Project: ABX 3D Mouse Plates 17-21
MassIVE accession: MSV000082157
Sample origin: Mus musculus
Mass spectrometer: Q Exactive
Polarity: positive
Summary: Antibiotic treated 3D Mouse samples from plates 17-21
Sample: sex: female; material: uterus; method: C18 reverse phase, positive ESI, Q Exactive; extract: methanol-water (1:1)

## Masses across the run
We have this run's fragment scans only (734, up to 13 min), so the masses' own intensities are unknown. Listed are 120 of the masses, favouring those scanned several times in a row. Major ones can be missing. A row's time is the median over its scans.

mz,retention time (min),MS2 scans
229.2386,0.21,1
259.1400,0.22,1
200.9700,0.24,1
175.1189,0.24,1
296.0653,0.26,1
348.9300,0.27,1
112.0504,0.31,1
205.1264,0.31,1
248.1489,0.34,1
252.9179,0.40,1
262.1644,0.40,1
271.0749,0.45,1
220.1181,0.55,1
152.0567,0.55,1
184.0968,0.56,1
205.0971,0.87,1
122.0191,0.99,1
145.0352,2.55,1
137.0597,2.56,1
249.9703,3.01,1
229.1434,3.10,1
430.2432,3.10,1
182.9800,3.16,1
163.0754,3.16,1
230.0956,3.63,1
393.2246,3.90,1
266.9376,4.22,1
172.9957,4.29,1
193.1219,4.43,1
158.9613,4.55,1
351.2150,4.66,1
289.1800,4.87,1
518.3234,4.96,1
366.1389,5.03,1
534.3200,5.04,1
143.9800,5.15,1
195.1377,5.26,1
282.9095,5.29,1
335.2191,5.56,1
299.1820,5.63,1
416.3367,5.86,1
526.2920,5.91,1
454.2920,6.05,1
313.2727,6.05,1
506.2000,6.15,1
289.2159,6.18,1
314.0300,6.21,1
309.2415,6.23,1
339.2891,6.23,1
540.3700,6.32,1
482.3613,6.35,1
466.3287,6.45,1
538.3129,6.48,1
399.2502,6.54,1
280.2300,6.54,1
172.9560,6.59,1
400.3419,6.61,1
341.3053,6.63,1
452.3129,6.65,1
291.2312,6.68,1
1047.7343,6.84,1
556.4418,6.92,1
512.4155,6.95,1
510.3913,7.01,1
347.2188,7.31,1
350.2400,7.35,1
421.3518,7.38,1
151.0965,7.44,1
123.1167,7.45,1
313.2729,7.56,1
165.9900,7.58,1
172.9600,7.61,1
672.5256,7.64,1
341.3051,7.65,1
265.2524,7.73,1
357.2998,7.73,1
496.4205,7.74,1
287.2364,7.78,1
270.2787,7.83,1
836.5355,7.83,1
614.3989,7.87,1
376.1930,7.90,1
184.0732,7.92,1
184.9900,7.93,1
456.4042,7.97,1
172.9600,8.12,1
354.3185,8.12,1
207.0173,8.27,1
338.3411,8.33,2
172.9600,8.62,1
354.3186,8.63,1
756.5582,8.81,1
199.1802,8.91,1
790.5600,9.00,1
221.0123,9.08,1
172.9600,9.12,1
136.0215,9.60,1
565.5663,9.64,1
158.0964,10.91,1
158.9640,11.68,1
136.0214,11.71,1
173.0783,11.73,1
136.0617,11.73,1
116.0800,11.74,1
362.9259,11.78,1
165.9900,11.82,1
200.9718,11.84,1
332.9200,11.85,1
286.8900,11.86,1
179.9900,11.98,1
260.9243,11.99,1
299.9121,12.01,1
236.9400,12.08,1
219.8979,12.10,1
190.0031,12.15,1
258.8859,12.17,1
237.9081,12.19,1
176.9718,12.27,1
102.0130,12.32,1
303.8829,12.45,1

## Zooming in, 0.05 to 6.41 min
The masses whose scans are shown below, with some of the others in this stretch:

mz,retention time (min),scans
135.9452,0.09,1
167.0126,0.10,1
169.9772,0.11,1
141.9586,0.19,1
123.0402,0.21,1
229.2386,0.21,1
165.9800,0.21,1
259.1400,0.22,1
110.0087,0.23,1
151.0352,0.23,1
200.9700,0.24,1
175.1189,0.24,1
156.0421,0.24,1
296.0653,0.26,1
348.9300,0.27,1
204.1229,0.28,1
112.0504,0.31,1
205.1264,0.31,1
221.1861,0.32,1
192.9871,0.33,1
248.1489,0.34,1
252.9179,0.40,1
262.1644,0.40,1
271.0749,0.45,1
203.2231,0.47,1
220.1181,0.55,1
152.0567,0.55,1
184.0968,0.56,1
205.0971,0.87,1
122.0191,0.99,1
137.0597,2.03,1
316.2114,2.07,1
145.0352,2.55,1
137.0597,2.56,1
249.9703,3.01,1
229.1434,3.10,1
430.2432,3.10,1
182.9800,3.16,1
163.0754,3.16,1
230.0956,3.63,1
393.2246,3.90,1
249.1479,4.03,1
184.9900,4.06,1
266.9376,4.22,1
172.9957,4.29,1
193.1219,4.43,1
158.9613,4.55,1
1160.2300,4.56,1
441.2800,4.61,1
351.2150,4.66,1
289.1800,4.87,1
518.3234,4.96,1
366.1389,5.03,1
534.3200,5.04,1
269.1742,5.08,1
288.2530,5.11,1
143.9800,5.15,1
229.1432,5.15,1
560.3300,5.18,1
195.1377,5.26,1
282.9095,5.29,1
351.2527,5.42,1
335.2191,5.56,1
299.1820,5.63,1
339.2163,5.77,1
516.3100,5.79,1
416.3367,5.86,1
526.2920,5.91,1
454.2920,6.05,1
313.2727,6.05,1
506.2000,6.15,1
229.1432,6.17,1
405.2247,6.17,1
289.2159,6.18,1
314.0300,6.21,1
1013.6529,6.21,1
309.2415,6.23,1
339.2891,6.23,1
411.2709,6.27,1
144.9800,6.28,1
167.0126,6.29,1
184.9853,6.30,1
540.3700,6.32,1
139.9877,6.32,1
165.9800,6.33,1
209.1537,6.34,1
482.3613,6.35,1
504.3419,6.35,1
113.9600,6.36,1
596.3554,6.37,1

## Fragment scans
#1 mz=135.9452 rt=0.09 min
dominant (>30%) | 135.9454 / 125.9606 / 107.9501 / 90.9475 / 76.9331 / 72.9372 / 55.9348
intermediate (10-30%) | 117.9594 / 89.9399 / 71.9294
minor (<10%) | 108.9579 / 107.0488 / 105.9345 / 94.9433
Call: Likely inorganic or metal-containing ion. Estimated probability 0.80.

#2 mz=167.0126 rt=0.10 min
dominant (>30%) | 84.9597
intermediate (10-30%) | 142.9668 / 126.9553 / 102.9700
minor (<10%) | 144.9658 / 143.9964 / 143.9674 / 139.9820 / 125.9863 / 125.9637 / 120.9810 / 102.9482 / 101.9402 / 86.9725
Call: Likely inorganic or metal-containing ion. Estimated probability 0.80.

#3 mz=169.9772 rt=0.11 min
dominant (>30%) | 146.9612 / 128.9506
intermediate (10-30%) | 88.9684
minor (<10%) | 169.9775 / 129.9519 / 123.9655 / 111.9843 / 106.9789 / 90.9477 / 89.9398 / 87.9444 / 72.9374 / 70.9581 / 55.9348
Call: Likely inorganic or metal-containing ion. Estimated probability 0.80.

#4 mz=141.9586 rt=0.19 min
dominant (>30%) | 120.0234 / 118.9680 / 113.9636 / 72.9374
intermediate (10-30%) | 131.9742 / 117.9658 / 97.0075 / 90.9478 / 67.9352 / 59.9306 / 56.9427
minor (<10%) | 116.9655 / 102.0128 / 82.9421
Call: Likely inorganic or metal-containing ion. Estimated probability 0.80.

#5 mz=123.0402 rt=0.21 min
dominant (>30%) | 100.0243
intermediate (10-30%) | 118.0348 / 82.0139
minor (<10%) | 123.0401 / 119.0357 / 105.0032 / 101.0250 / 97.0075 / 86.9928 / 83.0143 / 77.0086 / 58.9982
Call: Likely magnesium adduct ion: MgC4H7N2O+. Estimated probability 0.89.

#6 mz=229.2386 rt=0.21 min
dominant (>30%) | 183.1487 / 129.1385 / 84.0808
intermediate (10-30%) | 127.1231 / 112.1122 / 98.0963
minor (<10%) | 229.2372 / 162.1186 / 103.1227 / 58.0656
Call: C12H29N4+; most likely C12H28N4 as [M+H]+. No structure assigned. Estimated probability 0.71. Class: Organonitrogen compounds.
Possible structures for C12H28N4 [M+H]+ (probability): 48% CC=NCCCNCCCCNCCCN; 52% none of these
Annotated peaks: 58.0656 C3H8N+; 84.0808 C5H10N+; 98.0963 C6H12N+; 103.1227 C5H15N2+; 112.1122 C7H14N+; 127.1231 C7H15N2+; 129.1385 C7H17N2+; 229.2372 C12H29N4+ precursor

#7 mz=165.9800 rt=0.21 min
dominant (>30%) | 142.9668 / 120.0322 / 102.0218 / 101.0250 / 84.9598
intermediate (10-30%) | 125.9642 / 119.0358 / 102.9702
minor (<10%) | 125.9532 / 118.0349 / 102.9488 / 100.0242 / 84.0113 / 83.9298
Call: Likely inorganic or metal-containing ion. Estimated probability 0.80.

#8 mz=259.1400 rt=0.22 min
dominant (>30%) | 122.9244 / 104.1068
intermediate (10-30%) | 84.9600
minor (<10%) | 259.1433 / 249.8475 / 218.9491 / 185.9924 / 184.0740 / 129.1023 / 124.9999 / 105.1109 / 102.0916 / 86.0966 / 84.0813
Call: Ion formula probably C10H19N4O4+. This ion alone may not settle the call. Much of the strong signal is not assigned to this ion.

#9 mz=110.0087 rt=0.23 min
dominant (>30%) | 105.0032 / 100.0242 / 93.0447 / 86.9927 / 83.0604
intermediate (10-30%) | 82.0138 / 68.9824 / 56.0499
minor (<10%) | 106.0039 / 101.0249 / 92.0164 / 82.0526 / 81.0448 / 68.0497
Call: Likely magnesium adduct ion: MgC3H4NO2+. Estimated probability 0.80.

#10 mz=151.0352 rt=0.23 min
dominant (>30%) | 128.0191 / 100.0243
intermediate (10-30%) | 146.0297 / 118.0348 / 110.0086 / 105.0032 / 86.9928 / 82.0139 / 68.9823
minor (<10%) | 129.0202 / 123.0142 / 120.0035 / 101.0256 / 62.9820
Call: Likely magnesium adduct ion: MgC5H7N2O2+. Estimated probability 0.79.

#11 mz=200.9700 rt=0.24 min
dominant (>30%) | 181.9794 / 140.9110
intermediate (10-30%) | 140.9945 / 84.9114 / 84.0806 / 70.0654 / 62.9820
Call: Likely inorganic or metal-containing ion. Estimated probability 0.80.

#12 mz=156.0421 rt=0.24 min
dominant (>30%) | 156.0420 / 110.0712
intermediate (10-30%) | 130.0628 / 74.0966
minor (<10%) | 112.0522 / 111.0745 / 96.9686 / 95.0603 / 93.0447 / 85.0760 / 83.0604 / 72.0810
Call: Likely inorganic or metal-containing ion. A better scan would help confirm this. Estimated probability 0.78.

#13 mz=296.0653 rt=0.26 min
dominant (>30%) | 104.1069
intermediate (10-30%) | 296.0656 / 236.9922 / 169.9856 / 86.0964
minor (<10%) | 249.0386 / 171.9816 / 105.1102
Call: Likely Glycero-3-phosphocholine, C[N+](C)(C)CCOP(=O)([O-])OCC(O)CO (C8H20NO6P, [M+K]+). Estimated probability 0.79.
Possible structures for C8H20NO6P [M+K]+ (probability): 79% Glycero-3-phosphocholine, C[N+](C)(C)CCOP(=O)([O-])OCC(O)CO; 21% none of these
Annotated peaks: 86.0964 C5H12N+; 104.1069 C5H14NO+ choline; 236.9922 C5H11KO6P+ from *CCOP(=O)([O-])OCC(O)CO; 296.0656 C8H20KNO6P+ precursor

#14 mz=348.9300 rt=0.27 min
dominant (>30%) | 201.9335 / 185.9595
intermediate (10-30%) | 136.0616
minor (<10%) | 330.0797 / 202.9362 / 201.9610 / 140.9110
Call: Likely inorganic or metal-containing ion. Estimated probability 0.80.

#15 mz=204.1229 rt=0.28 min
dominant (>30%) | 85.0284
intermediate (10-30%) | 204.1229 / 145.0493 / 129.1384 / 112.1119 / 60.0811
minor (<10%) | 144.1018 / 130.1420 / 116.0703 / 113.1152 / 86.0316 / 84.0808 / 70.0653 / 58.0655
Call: [M]+ of C9H18NO4; a weak lead is Acetylcarnitine, CC(=O)OC(CC(=O)O)C[N+](C)(C)C or something close to it. Estimated probability 0.70.
Annotated peaks: 60.0811 C3H10N+; 85.0284 C4H5O2+; 112.1119 C7H14N+ (loss of C2H4O4); 145.0493 C6H9O4+ (loss of C3H9N); 204.1229 C9H18NO4+ precursor

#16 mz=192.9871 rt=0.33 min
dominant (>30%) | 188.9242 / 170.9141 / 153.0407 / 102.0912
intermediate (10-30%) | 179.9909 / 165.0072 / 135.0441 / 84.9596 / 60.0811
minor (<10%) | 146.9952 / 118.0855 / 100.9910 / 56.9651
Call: Unknown.

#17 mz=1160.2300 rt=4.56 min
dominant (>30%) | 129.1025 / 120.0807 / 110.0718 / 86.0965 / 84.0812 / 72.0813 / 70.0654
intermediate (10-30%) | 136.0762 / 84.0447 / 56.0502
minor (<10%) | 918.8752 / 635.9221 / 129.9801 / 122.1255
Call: Low-mass fragments fit 136.0762 C8H10NO+, 129.1025 C6H13N2O+, 120.0807 C8H10N+, 86.0965 C5H12N+, 84.0812 C5H10N+, 84.0447 C4H6NO+, 72.0813 C4H10N+, 70.0654 C4H8N+.

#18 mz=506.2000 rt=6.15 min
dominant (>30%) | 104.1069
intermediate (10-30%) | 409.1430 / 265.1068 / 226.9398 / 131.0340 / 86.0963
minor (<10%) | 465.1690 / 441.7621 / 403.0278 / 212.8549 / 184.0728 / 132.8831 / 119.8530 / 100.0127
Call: Ion formula probably C25H32NO10+. This ion alone may not settle the call. Estimated probability 0.73.
Annotated peaks: 131.0340 C5H7O4+; 265.1068 C14H17O5+

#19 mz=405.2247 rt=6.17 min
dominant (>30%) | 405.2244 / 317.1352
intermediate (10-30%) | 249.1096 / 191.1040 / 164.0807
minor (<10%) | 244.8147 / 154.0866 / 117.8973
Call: Ion formula probably C21H34NaO6+. Estimated probability 0.69.
Annotated peaks: 191.1040 C10H16NaO2+; 249.1096 C12H18NaO4+; 317.1352 C16H22NaO5+ (loss of C5H12O); 405.2244 C21H34NaO6+ precursor

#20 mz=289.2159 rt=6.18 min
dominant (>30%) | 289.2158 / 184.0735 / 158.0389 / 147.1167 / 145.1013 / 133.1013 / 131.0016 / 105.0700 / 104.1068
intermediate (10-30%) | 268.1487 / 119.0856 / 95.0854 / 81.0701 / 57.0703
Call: Low-mass fragments fit 147.1167 C11H15+, 145.1013 C11H13+, 133.1013 C10H13+, 119.0856 C9H11+, 105.0700 C8H9+, 95.0854 C7H11+, 81.0701 C6H9+, 57.0703 C4H9+.

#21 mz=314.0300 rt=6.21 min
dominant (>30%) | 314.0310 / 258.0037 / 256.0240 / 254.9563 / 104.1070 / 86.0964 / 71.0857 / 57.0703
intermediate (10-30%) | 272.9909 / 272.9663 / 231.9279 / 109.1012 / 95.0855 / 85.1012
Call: Losses from the precursor: C3H9N to 254.9563. Low-mass fragments fit 109.1012 C8H13+, 104.1070 C5H14NO+, 95.0855 C7H11+, 86.0964 C5H12N+, 85.1012 C6H13+, 71.0857 C5H11+, 57.0703 C4H9+. Ranked ion formulas (unconfirmed): C8H14ClN3O6P+ 0.08.

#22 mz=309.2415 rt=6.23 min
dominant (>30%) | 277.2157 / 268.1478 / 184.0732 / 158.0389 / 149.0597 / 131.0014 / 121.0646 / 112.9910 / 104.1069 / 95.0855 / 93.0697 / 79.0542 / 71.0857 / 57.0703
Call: Losses from the precursor: CH4O to 277.2157. Low-mass fragments fit 121.0646 C8H9O+, 104.1069 C5H14NO+, 95.0855 C7H11+, 93.0697 C7H9+, 79.0542 C6H7+, 71.0857 C5H11+, 57.0703 C4H9+.

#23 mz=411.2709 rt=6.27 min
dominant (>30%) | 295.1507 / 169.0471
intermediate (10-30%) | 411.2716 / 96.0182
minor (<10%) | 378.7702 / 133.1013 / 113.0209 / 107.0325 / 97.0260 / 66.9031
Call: Ranked ion formulas (unconfirmed): C21H40NaO6+ 0.15.

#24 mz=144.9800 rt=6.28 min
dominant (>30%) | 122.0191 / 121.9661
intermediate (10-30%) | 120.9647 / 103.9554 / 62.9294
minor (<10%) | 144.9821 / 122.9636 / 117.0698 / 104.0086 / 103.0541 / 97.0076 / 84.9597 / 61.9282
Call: Likely inorganic or metal-containing ion. Estimated probability 0.80.

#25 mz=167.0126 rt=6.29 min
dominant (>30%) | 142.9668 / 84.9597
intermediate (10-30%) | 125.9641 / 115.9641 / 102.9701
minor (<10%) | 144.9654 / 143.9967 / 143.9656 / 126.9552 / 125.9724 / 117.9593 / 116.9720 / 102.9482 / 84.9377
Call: Likely inorganic or metal-containing ion. Estimated probability 0.80.

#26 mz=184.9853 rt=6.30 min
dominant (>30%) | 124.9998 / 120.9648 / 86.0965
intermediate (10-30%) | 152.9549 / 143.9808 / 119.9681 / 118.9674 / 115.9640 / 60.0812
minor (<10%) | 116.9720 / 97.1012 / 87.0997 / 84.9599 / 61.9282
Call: Likely inorganic or metal-containing ion. Estimated probability 0.80.

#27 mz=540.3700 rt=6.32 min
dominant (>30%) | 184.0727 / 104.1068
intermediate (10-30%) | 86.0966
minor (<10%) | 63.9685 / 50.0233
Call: Low-mass fragments fit 104.1068 C5H14NO+, 86.0966 C5H12N+. Ranked ion formulas (unconfirmed): C30H54NO5S+ 0.25.

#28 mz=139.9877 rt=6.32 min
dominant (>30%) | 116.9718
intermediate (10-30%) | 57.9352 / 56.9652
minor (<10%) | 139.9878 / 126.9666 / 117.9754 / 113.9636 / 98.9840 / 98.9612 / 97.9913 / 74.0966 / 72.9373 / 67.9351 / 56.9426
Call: Likely inorganic or metal-containing ion. Estimated probability 0.80.

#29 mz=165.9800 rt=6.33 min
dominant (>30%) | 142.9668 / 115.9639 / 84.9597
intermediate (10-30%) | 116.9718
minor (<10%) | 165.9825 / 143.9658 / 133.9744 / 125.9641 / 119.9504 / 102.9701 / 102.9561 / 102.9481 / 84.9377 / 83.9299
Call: Likely inorganic or metal-containing ion. Estimated probability 0.80.

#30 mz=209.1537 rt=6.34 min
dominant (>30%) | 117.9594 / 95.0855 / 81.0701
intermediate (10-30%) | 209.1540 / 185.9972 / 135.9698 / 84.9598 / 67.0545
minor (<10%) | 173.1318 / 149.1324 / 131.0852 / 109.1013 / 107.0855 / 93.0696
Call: Ion formula probably C13H21O2+. Much of the strong signal is not assigned to this ion.

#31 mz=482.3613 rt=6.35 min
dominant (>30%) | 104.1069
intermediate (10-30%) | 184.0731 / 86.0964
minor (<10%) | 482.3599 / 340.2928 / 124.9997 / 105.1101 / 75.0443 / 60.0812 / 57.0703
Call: LPC O-16:0, C24H52NO6P, [M+H]+ (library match). (ether lysophosphatidylcholine).
Annotated peaks: 57.0703 C4H9+; 60.0812 C3H10N+; 75.0443 C3H7O2+; 86.0964 C5H12N+; 104.1069 C5H14NO+; 124.9997 C2H6O4P+; 184.0731 C5H15NO4P+; 482.3599 C24H53NO6P+ precursor

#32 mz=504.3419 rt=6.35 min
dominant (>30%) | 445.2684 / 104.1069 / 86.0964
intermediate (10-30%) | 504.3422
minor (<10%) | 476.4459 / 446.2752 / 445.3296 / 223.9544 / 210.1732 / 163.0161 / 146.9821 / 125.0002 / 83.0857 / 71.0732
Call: Elutes with scan 31, and together they fit one molecule, C24H52NO6P, as [M+H]+ there and [M+Na]+ here. Tentatively the lipid LPC O-16:0 (C24H52NO6P, [M+Na]+). Estimated probability 0.64.
Annotated peaks: 86.0964 C5H12N+; 104.1069 C5H14NO+; 146.9821 C2H5NaO4P+; 445.2684 C21H43NaO6P+ (loss of C3H9N); 504.3422 C24H52NNaO6P+ precursor

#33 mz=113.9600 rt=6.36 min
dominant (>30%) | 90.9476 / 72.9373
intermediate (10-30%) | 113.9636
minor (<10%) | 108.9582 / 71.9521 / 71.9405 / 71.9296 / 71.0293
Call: Likely inorganic or metal-containing ion. Estimated probability 0.80.

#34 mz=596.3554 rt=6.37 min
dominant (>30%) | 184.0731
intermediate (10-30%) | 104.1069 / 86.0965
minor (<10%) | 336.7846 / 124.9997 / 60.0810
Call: Probably PC 20:1;O2, C28H54NO10P, as [M+H]+. Estimated probability 0.81.
Annotated peaks: 86.0965 C5H12N+; 104.1069 C5H14NO+; 124.9997 C2H6O4P+; 184.0731 C5H15NO4P+

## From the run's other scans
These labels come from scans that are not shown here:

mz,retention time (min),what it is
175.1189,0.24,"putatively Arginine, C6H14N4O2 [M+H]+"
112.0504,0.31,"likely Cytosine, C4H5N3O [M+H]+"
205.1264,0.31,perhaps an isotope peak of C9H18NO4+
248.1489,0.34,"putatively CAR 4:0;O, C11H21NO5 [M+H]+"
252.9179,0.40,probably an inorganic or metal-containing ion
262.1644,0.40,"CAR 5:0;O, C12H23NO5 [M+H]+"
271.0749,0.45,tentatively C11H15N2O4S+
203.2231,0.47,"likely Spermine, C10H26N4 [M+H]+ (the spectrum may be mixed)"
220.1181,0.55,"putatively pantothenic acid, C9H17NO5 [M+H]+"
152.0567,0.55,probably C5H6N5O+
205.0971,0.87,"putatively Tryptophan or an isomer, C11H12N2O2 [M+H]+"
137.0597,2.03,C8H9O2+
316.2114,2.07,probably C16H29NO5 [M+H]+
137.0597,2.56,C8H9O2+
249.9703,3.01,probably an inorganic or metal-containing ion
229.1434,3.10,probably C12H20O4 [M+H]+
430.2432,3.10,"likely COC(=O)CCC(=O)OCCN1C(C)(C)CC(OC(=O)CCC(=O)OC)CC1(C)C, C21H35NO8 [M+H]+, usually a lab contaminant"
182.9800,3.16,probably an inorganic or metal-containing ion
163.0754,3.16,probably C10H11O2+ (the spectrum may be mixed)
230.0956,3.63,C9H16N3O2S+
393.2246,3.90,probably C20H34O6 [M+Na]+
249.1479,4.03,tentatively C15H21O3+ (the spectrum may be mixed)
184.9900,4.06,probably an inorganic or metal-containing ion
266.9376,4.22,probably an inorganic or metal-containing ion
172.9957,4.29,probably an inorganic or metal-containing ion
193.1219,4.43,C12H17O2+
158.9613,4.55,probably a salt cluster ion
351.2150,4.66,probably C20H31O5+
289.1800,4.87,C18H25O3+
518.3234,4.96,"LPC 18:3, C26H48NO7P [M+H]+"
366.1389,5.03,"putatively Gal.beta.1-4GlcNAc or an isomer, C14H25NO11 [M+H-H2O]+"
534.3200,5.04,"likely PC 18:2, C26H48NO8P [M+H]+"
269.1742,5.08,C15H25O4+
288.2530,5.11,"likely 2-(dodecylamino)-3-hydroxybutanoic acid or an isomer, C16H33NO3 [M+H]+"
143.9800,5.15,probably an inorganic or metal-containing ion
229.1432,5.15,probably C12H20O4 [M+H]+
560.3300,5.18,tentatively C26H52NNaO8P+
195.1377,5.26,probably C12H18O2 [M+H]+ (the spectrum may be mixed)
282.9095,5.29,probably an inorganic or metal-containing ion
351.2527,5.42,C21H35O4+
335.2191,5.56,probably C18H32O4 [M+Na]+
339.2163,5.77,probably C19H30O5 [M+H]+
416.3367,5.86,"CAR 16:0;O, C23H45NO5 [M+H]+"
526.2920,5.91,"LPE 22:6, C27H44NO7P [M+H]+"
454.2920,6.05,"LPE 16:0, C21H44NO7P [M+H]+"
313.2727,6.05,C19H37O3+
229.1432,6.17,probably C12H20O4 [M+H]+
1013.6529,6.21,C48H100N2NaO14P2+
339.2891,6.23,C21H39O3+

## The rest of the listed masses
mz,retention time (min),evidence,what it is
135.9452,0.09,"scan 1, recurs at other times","probably an inorganic or metal-containing ion (perhaps background, or a peak's tail)"
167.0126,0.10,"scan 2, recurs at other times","probably an inorganic or metal-containing ion (perhaps background, or a peak's tail)"
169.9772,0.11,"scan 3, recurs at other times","probably an inorganic or metal-containing ion (perhaps background, or a peak's tail)"
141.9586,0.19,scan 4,probably an inorganic or metal-containing ion
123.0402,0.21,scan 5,probably a magnesium adduct ion
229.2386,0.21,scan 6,probably C12H28N4 [M+H]+
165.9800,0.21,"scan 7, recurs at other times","probably an inorganic or metal-containing ion (perhaps background, or a peak's tail)"
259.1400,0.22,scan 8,tentatively C10H19N4O4+ (the spectrum may be mixed)
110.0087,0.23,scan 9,probably a magnesium adduct ion
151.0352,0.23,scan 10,probably a magnesium adduct ion
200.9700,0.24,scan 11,probably an inorganic or metal-containing ion
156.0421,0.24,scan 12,probably an inorganic or metal-containing ion
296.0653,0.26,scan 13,"likely Glycero-3-phosphocholine, C8H20NO6P [M+K]+"
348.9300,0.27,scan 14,probably an inorganic or metal-containing ion
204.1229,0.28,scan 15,"tentatively Acetylcarnitine or an isomer, C9H18NO4 [M]+"
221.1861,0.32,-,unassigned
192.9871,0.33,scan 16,unassigned
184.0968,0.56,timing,probably [M+H-2H2O]+ of the molecule that gives 220.1181 (putatively pantothenic acid)
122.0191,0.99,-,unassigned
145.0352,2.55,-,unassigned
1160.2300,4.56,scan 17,unassigned
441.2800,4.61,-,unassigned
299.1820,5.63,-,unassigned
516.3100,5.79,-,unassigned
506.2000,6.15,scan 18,tentatively C25H32NO10+
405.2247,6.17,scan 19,tentatively C21H34NaO6+
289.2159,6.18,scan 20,unassigned
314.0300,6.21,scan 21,unassigned
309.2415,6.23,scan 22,unassigned
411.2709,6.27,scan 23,unassigned
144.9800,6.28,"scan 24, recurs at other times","probably an inorganic or metal-containing ion (perhaps background, or a peak's tail)"
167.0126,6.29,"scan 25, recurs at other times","probably an inorganic or metal-containing ion (perhaps background, or a peak's tail)"
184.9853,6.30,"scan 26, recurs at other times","probably an inorganic or metal-containing ion (perhaps background, or a peak's tail)"
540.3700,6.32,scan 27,unassigned
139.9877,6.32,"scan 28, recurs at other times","probably an inorganic or metal-containing ion (perhaps background, or a peak's tail)"
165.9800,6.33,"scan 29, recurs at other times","probably an inorganic or metal-containing ion (perhaps background, or a peak's tail)"
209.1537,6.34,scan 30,tentatively C13H21O2+ (the spectrum may be mixed)
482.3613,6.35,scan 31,"putatively LPC O-16:0, C24H52NO6P [M+H]+"
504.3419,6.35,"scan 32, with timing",probably [M+Na]+ of the molecule that gives 482.3613 (putatively LPC O-16:0)
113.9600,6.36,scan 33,probably an inorganic or metal-containing ion
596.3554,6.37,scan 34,"likely PC 20:1;O2, C28H54NO10P [M+H]+"

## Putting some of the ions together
- At 0.55 min, 2 masses probably come from one molecule, putatively pantothenic acid (C9H17NO5): 220.1181 [M+H]+ and 184.0968 [M+H-2H2O]+.
- At 6.35 min, 2 masses probably come from one molecule, putatively LPC O-16:0 (C24H52NO6P): 482.3613 [M+H]+ and 504.3419 [M+Na]+.